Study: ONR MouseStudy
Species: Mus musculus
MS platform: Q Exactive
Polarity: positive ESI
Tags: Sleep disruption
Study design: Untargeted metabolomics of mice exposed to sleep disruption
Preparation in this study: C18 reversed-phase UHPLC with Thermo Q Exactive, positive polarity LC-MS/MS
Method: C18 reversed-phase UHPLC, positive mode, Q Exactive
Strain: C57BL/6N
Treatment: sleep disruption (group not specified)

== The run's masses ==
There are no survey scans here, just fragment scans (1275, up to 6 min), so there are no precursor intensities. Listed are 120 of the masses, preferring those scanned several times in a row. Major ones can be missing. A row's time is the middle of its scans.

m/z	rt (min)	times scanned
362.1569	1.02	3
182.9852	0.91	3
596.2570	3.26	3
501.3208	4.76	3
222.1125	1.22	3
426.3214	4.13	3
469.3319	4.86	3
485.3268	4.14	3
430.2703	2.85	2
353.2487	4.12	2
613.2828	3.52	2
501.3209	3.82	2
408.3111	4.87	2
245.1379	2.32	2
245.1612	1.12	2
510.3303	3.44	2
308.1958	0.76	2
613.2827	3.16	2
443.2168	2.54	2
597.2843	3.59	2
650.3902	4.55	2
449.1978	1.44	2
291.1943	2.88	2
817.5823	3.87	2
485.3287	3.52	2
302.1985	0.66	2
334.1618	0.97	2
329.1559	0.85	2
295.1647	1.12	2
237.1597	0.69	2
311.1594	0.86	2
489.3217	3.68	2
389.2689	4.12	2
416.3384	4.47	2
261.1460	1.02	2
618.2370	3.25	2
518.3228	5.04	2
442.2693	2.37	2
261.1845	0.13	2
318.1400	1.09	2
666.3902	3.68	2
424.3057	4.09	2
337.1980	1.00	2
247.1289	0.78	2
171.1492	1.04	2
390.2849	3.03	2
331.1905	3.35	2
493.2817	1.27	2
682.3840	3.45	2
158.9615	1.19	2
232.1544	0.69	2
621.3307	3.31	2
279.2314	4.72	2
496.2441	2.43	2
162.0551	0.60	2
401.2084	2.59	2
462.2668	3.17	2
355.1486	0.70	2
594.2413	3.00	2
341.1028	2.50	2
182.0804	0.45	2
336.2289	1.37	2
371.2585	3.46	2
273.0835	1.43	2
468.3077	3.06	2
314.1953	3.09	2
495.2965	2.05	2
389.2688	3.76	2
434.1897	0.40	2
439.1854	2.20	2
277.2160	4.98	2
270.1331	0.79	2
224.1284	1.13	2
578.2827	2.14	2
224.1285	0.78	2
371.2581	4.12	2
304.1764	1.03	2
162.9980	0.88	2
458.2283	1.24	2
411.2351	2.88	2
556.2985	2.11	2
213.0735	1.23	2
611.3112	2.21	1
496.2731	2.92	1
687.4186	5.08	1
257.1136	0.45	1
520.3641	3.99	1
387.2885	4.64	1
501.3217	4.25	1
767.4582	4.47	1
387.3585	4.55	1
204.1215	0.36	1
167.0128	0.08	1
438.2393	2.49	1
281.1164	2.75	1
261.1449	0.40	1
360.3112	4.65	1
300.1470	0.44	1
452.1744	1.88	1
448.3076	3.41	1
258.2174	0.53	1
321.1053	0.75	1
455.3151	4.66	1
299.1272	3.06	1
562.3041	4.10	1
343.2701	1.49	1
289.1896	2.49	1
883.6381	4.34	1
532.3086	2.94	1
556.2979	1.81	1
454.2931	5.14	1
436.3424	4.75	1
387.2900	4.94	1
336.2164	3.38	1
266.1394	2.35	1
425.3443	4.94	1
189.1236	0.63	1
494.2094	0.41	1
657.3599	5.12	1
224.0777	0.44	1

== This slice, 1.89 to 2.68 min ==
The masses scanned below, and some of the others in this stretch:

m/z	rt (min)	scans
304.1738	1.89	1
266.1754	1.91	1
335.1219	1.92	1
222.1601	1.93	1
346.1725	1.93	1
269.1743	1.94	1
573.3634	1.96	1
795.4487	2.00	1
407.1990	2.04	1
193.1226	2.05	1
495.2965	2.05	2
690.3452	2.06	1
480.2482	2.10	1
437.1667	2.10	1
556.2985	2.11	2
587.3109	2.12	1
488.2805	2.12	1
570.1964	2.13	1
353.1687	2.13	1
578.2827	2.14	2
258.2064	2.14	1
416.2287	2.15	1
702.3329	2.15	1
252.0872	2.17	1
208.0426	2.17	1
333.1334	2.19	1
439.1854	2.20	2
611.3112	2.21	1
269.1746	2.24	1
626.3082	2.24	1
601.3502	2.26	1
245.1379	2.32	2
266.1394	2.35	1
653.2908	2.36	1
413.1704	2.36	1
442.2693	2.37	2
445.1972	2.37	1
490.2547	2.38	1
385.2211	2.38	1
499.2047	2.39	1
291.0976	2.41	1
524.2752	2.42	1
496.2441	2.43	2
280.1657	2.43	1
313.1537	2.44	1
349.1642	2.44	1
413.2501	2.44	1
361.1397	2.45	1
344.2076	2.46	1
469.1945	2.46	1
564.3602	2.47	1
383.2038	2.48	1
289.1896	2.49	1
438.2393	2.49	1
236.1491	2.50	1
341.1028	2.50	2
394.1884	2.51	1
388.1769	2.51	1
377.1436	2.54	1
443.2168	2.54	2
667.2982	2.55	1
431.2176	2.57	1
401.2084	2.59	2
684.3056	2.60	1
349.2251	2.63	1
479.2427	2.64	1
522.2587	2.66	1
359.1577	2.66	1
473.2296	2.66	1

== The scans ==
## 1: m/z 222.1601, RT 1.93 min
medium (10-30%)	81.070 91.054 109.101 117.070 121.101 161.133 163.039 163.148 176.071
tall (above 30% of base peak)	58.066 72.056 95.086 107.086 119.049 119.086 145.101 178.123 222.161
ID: Ion formula probably C12H20N3O+. Estimated probability 0.66.
Peak formulas, by exact mass: 222.161: C12H20N3O+ (precursor) | 178.123: C11H16NO+ loss of CH4N2 | 145.101: C11H13+ loss of CH7N3O | 119.086: C9H11+ loss of C3H9N3O | 119.049: C8H7O+ loss of C4H13N3 | 117.070: C9H9+ loss of C3H11N3O | 109.101: C8H13+ loss of C4H7N3O | 107.086: C8H11+ loss of C4H9N3O | 95.086: C7H11+ loss of C5H9N3O | 91.054: C7H7+ loss of C5H13N3O | 81.070: C6H9+ loss of C6H11N3O | 58.066: C3H8N+ loss of C9H12N2O

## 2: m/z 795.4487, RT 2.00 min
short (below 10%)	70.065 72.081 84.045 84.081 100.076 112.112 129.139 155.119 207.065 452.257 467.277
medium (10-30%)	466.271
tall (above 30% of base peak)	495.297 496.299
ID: Fragments with one fitting formula: 84.081 C5H10N+, 70.065 C4H8N+. No confident formula. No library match.

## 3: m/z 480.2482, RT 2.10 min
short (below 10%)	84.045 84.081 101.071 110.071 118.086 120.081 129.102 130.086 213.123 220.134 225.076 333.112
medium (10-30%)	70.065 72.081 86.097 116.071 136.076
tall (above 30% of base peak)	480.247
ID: Ion C25H35N3NaO5+, likely [M+Na]+ of C25H35N3O5; structure open. Estimated probability 0.83. Class: Phenols. This ion alone may not settle the call.
Peak formulas, by exact mass: 480.247: C25H35N3NaO5+ (precursor) | 225.076: C11H13O5+ | 220.134: C13H18NO2+ | 213.123: C10H17N2O3+ | 136.076: C8H10NO+ | 130.086: C6H12NO2+ | 129.102: C6H13N2O+ | 120.081: C8H10N+ | 118.086: C5H12NO2+ | 116.071: C5H10NO2+ | 110.071: C5H8N3+ | 101.071: C4H9N2O+ | 86.097: C5H12N+ | 84.081: C5H10N+ | 84.045: C4H6NO+ | 72.081: C4H10N+ | 70.065: C4H8N+

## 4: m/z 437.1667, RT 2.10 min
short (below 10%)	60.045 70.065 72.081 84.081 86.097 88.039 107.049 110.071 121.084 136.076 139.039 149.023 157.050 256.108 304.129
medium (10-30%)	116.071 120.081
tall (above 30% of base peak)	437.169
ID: Ion C22H26N2NaO6+, likely [M+Na]+ of C22H26N2O6; structure open. This ion alone may not settle the call. Estimated probability 0.74.
Peak formulas, by exact mass: 437.169: C22H26N2NaO6+ (precursor) | 256.108: C17H15NNa+ loss of C5H11NO6 | 157.050: C7H9O4+ | 149.023: C8H5O3+ | 139.039: C7H7O3+ | 136.076: C8H10NO+ | 120.081: C8H10N+ | 116.071: C5H10NO2+ | 107.049: C7H7O+ | 88.039: C3H6NO2+ | 86.097: C5H12N+ | 84.081: C5H10N+ | 72.081: C4H10N+ | 70.065: C4H8N+ | 60.045: C2H6NO+

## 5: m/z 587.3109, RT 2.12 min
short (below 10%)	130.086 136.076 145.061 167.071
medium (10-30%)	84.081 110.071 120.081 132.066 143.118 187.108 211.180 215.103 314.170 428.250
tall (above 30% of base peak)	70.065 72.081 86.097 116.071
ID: Fragments with one fitting formula: 145.061 C5H9N2O3+, 132.066 C5H10NO3+, 120.081 C8H10N+, 116.071 C5H10NO2+, 86.097 C5H12N+, 84.081 C5H10N+, 72.081 C4H10N+, 70.065 C4H8N+. Often a marker: 120.081 (phenylalanine immonium), 86.097 (leucine or isoleucine immonium), 84.081 (lysine or pipecolate immonium); isomers are possible. No confident formula. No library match.

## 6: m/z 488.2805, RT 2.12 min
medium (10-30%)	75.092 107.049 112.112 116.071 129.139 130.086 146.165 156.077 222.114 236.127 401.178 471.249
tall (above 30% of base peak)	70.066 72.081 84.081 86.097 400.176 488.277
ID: Fragments with one fitting formula: 146.165 C7H20N3+, 129.139 C7H17N2+, 116.071 C5H10NO2+, 112.112 C7H14N+, 86.097 C5H12N+, 84.081 C5H10N+, 75.092 C3H11N2+, 72.081 C4H10N+, 70.066 C4H8N+. Often a marker: 86.097 (leucine or isoleucine immonium), 84.081 (lysine or pipecolate immonium), 70.066 (proline immonium); isomers are possible. No confident formula. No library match.

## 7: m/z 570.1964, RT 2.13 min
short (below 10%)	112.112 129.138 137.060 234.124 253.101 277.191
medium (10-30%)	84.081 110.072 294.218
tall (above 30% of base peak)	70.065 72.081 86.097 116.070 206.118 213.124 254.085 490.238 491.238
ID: Precursor loses SO3 to 490.238. Fragments with one fitting formula: 129.138 C7H17N2+, 116.070 C5H10NO2+, 112.112 C7H14N+, 86.097 C5H12N+, 84.081 C5H10N+, 72.081 C4H10N+, 70.065 C4H8N+. Often a marker: 86.097 (leucine or isoleucine immonium), 84.081 (lysine or pipecolate immonium), 70.065 (proline immonium); isomers are possible. No confident formula. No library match.

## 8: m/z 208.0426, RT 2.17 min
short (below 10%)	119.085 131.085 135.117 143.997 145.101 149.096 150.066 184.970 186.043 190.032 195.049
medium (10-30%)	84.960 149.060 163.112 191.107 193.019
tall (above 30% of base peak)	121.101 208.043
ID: Ion formula probably C10H10NO2S+. The call may need more than this one scan.

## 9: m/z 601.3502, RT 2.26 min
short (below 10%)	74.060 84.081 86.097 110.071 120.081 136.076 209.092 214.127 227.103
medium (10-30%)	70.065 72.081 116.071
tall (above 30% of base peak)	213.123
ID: Ion formula probably C27H49N6O9+. Estimated probability 0.88.
Peak formulas, by exact mass: 213.123: C10H17N2O3+ | 209.092: C10H13N2O3+ | 116.071: C5H10NO2+ | 86.097: C5H12N+ | 74.060: C3H8NO+ | 72.081: C4H10N+ | 70.065: C4H8N+

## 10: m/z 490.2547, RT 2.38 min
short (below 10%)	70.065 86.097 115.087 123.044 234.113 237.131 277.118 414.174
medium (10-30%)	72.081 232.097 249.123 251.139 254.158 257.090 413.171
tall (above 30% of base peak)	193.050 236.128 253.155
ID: Ion formula probably C25H36N3O7+. Estimated probability 0.53.
Peak formulas, by exact mass: 413.171: C22H25N2O6+ | 277.118: C14H17N2O4+ | 257.090: C11H15NO6+• | 253.155: C13H21N2O3+ | 251.139: C13H19N2O3+ | 249.123: C13H17N2O3+ | 236.128: C13H18NO3+ | 234.113: C13H16NO3+ | 232.097: C13H14NO3+ | 193.050: C10H9O4+ | 123.044: C7H7O2+ | 115.087: C5H11N2O+ | 86.097: C5H12N+ | 72.081: C4H10N+ | 70.065: C4H8N+

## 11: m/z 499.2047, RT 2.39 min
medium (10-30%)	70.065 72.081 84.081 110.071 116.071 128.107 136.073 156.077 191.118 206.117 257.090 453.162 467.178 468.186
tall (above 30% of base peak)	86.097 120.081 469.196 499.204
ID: Precursor loses CH2O to 469.196, CH4O to 467.178, C2H6O to 453.162. Fragments with one fitting formula: 120.081 C8H10N+, 116.071 C5H10NO2+, 86.097 C5H12N+, 84.081 C5H10N+, 72.081 C4H10N+, 70.065 C4H8N+. Often a marker: 120.081 (phenylalanine immonium), 86.097 (leucine or isoleucine immonium), 84.081 (lysine or pipecolate immonium); isomers are possible. No confident formula. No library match.

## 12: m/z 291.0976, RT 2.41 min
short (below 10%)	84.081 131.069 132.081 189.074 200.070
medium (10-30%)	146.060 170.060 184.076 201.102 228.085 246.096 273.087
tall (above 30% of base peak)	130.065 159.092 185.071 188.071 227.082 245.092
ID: Tentatively Malonyltryptophan, O=C(O)CC(=O)NC(Cc1c[nH]c2ccccc12)C(=O)O (C14H14N2O5, [M+H]+). Estimated probability 0.67. Class: Carboxylic acids and derivatives.
Peak formulas, by exact mass: 273.087: C14H13N2O4+ loss of H2O | 245.092: C13H13N2O3+ loss of CH2O2 | 227.082: C13H11N2O2+ loss of CH2O2 + H2O | 201.102: C12H13N2O+ loss of C2H2O4 | 200.070: C12H10NO2+ loss of C2H5NO3 | 188.071: C11H10NO2+ loss of C3H5NO3 | 185.071: C11H9N2O+ loss of C3H6O4 | 184.076: C12H10NO+ loss of C2H5NO4 | 170.060: C11H8NO+ loss of C3H7NO4 | 159.092: C10H11N2+ loss of C4H4O5 | 146.060: C9H8NO+ loss of C5H7NO4 | 132.081: C9H10N+ loss of C5H5NO5 | 130.065: C9H8N+ loss of C5H7NO5 | 84.081: C5H10N+
Structure candidates for C14H14N2O5 [M+H]+, most likely first: Malonyltryptophan, O=C(O)CC(=O)NC(Cc1c[nH]c2ccccc12)C(=O)O 0.67 | none of these 0.33

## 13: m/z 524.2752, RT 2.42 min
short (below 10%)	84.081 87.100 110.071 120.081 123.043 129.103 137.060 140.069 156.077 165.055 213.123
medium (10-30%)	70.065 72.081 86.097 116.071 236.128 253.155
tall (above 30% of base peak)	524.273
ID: Ion C27H39N3NaO6+, likely [M+Na]+ of C27H39N3O6; structure open. This ion alone may not settle the call. Estimated probability 0.71.
Peak formulas, by exact mass: 524.273: C27H39N3NaO6+ (precursor) | 236.128: C13H18NO3+ | 213.123: C10H17N2O3+ | 165.055: C9H9O3+ | 156.077: C6H10N3O2+ | 140.069: C5H11NNaO2+ | 137.060: C8H9O2+ | 129.103: C6H13N2O+ | 120.081: C8H10N+ | 116.071: C5H10NO2+ | 110.071: C5H8N3+ | 86.097: C5H12N+ | 84.081: C5H10N+ | 72.081: C4H10N+ | 70.065: C4H8N+

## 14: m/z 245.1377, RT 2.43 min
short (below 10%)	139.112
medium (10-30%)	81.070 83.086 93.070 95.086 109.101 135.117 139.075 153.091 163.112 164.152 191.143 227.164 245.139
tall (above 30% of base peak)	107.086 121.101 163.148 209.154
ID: Ion C12H21O5+, likely [M+H]+ of C12H20O5; structure open.

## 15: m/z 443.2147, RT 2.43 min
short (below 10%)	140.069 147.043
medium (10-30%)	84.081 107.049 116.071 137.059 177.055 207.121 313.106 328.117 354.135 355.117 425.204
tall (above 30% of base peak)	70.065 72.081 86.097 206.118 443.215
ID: Precursor loses H2O to 425.204. Fragments with one fitting formula: 116.071 C5H10NO2+, 86.097 C5H12N+, 84.081 C5H10N+, 72.081 C4H10N+, 70.065 C4H8N+. Often a marker: 86.097 (leucine or isoleucine immonium), 84.081 (lysine or pipecolate immonium), 70.065 (proline immonium); isomers are possible. No confident formula. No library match.

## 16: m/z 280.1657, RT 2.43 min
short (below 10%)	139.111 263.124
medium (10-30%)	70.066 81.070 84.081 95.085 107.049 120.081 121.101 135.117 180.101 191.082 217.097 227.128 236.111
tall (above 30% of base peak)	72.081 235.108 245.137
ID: Ion formula probably C14H22N3O3+. This scan alone may not settle the call. Estimated probability 0.82.
Peak formulas, by exact mass: 235.108: C12H15N2O3+ loss of C2H7N | 227.128: C10H17N3O3+• | 217.097: C12H13N2O2+ | 191.082: C10H11N2O2+ loss of C4H11NO | 180.101: C10H14NO2+ loss of C4H8N2O | 139.111: C9H15O+ loss of C5H7N3O2 | 135.117: C10H15+ loss of C4H7N3O3 | 120.081: C8H10N+ loss of C6H12N2O3 | 107.049: C7H7O+ loss of C7H15N3O2 | 95.085: C7H11+ loss of C7H11N3O3 | 84.081: C5H10N+ loss of C9H12N2O3 | 81.070: C6H9+ loss of C8H13N3O3 | 72.081: C4H10N+ | 70.066: C4H8N+

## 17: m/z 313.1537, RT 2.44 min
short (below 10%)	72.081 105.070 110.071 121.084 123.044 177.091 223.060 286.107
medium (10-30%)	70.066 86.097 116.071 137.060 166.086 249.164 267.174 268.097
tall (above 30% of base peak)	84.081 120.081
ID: Tentatively Phe-Phe, NC(Cc1ccccc1)C(=O)NC(Cc1ccccc1)C(=O)O or a related isomer (C18H20N2O3, [M+H]+). Estimated probability 0.56. Class: Carboxylic acids and derivatives.
Peak formulas, by exact mass: 268.097: C16H14NO3+ loss of C2H7N | 177.091: C11H13O2+ loss of C7H8N2O | 166.086: C9H12NO2+ loss of C9H9NO | 137.060: C8H9O2+ loss of C10H12N2O | 123.044: C7H7O2+ loss of C11H14N2O | 120.081: C8H10N+ loss of C10H11NO3 | 116.071: C5H10NO2+ loss of C13H11NO | 105.070: C8H9+ | 86.097: C5H12N+ | 84.081: C5H10N+ | 72.081: C4H10N+ | 70.066: C4H8N+

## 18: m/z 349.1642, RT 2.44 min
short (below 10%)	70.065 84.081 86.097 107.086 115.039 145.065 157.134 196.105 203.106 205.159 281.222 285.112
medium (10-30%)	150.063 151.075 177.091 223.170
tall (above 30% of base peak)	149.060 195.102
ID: Ion formula probably C17H26NaO6+. This ion alone may not settle the call. Estimated probability 0.84.
Peak formulas, by exact mass: 223.170: C14H23O2+ loss of C3H3NaO4 | 205.159: C14H21O+ loss of C3H5NaO5 | 203.106: C13H15O2+ | 195.102: C11H15O3+ loss of C6H11NaO3 | 177.091: C11H13O2+ loss of C6H13NaO4 | 151.075: C9H11O2+ loss of C8H15NaO4 | 149.060: C9H9O2+ | 145.065: C10H9O+ | 115.039: C5H7O3+ | 107.086: C8H11+

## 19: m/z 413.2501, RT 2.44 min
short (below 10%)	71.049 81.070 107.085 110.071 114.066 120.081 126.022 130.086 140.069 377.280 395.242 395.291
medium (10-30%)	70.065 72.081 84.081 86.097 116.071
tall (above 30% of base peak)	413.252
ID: Precursor loses H2O to 395.242. Fragments with one fitting formula: 120.081 C8H10N+, 116.071 C5H10NO2+, 107.085 C8H11+, 86.097 C5H12N+, 84.081 C5H10N+, 81.070 C6H9+, 72.081 C4H10N+, 70.065 C4H8N+. Often a marker: 120.081 (phenylalanine immonium), 86.097 (leucine or isoleucine immonium), 84.081 (lysine or pipecolate immonium); isomers are possible. No confident formula. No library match.

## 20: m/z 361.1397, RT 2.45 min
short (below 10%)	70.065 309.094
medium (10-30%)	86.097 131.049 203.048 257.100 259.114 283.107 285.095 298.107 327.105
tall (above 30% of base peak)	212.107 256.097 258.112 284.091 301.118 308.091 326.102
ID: Ion formula probably C18H21N2O6+. The call may need more than this one scan. Estimated probability 0.71.
Peak formulas, by exact mass: 326.102: C18H16NO5+ loss of H2O + NH3 | 308.091: C18H14NO4+ loss of 2 H2O + NH3 | 301.118: C16H17N2O4+ loss of C2H4O2 | 298.107: C17H16NO4+ loss of CH5NO2 | 284.091: C16H14NO4+ loss of C2H7NO2 | 283.107: C16H15N2O3+ loss of C2H6O3 | 258.112: C15H16NO3+ loss of C3H5NO3 | 256.097: C15H14NO3+ loss of C3H7NO3 | 212.107: C14H14NO+ loss of C4H7NO5 | 131.049: C9H7O+ | 86.097: C5H12N+ | 70.065: C4H8N+

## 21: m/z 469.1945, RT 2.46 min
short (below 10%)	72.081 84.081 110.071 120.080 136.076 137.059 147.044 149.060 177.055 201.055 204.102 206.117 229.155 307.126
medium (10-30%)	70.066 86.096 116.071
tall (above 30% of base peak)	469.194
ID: Fragments with one fitting formula: 120.080 C8H10N+, 116.071 C5H10NO2+, 86.096 C5H12N+, 84.081 C5H10N+, 72.081 C4H10N+, 70.066 C4H8N+. Often a marker: 86.096 (leucine or isoleucine immonium), 84.081 (lysine or pipecolate immonium), 70.066 (proline immonium); isomers are possible. No confident formula. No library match.

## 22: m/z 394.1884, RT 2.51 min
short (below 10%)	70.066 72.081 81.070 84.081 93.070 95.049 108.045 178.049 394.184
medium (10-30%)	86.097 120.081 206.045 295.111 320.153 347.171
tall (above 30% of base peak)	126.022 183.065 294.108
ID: Ion formula probably C20H28NO7+. This scan alone may not settle the call. Estimated probability 0.61.
Peak formulas, by exact mass: 394.184: C20H28NO7+ (precursor) | 347.171: C19H25NO5+• | 294.108: C15H18O6+• | 206.045: C10H8NO4+ loss of C10H20O3 | 183.065: C9H11O4+ | 178.049: C9H8NO3+ | 95.049: C6H7O+ | 93.070: C7H9+ | 81.070: C6H9+

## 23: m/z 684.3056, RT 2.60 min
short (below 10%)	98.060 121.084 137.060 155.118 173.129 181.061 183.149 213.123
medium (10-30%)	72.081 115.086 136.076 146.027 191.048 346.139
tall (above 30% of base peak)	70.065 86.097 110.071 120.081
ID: Fragments with one fitting formula: 120.081 C8H10N+, 115.086 C5H11N2O+, 86.097 C5H12N+, 72.081 C4H10N+, 70.065 C4H8N+. Often a marker: 120.081 (phenylalanine immonium), 86.097 (leucine or isoleucine immonium), 70.065 (proline immonium); isomers are possible. No confident formula. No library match.

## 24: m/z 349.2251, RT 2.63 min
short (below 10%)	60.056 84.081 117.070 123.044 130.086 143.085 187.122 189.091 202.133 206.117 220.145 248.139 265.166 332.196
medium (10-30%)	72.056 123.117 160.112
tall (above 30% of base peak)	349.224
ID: Formula candidates: C18H29N4O3+ 0.66; C15H33N4O3S+ 0.11. If right, neutral C18H28N4O3, [M+H]+. If C18H29N4O3+: assigned product ions: 332.196 C18H26N3O3+, 265.166 C13H21N4O2+, 248.139 C13H18N3O2+, 220.145 C12H18N3O+, 206.117 C12H16NO2+, 202.133 C12H16N3+, 189.091 C12H13O2+, 187.122 C12H15N2+, 160.112 C11H14N+, 143.085 C11H11+, 130.086 C6H12NO2+, 123.117 C9H15+, 123.044 C7H7O2+, 117.070 C9H9+, 84.081 C5H10N+. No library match.

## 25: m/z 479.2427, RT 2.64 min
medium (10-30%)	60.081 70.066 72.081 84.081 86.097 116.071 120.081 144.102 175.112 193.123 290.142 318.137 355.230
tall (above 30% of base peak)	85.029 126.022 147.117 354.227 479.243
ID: Fragments with one fitting formula: 147.117 C11H15+, 120.081 C8H10N+, 116.071 C5H10NO2+, 86.097 C5H12N+, 85.029 C4H5O2+, 84.081 C5H10N+, 72.081 C4H10N+, 70.066 C4H8N+, 60.081 C3H10N+. Often a marker: 86.097 (leucine or isoleucine immonium), 85.029 (the acylcarnitine marker), 70.066 (proline immonium); isomers are possible. Formula candidates: C21H39N2O8S+ 0.10. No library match.

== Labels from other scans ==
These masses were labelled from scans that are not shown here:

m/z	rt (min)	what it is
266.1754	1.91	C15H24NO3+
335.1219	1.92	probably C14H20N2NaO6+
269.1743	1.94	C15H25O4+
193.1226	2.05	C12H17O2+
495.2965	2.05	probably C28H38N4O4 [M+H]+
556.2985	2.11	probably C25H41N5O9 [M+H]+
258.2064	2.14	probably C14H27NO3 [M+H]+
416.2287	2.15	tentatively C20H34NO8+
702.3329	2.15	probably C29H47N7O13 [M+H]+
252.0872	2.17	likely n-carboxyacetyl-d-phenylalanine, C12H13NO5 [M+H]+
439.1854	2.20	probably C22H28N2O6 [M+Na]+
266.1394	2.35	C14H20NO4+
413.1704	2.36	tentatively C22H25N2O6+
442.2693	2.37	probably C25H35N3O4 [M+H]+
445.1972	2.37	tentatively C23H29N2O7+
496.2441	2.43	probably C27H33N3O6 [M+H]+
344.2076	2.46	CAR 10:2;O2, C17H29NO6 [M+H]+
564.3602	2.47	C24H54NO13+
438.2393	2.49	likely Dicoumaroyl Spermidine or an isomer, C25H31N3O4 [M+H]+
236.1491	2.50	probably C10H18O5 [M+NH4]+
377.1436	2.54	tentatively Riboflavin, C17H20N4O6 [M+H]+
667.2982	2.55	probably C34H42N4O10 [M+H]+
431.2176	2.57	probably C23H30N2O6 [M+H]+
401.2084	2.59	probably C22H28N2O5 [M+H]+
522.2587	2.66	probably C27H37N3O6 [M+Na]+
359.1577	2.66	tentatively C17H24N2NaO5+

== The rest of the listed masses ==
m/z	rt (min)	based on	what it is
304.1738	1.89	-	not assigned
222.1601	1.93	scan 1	tentatively C12H20N3O+
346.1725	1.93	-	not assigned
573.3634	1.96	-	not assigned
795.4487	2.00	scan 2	not assigned
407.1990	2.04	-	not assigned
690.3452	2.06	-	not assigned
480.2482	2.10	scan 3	probably C25H35N3O5 [M+Na]+
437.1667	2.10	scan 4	probably C22H26N2O6 [M+Na]+
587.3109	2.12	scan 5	not assigned
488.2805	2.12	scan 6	not assigned
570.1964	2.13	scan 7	not assigned
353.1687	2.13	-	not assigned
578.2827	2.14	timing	probably [M+Na]+ of the molecule that gives 556.2985 (C25H41N5O9)
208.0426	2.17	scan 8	tentatively C10H10NO2S+
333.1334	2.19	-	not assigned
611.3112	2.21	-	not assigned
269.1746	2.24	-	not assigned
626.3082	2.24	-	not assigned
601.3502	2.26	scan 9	tentatively C27H49N6O9+
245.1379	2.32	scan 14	probably C12H20O5 [M+H]+
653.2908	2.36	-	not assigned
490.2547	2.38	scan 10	tentatively C25H36N3O7+
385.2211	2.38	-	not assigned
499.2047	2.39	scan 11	not assigned
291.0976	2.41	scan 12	tentatively Malonyltryptophan, C14H14N2O5 [M+H]+
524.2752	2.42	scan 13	probably C27H39N3O6 [M+Na]+
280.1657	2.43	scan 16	tentatively C14H22N3O3+
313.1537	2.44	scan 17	tentatively Phe-Phe or an isomer, C18H20N2O3 [M+H]+
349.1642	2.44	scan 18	tentatively C17H26NaO6+
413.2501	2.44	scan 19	not assigned
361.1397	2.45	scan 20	tentatively C18H21N2O6+
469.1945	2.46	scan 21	not assigned
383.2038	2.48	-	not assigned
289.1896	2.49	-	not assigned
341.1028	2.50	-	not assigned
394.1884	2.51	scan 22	tentatively C20H28NO7+
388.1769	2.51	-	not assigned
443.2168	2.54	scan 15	not assigned
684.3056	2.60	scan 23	not assigned
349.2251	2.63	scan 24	not assigned
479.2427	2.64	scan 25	not assigned
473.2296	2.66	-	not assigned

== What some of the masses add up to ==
- At 2.11 min, 2 masses probably come from one molecule, C25H41N5O9: 556.2985 [M+H]+ and 578.2827 [M+Na]+.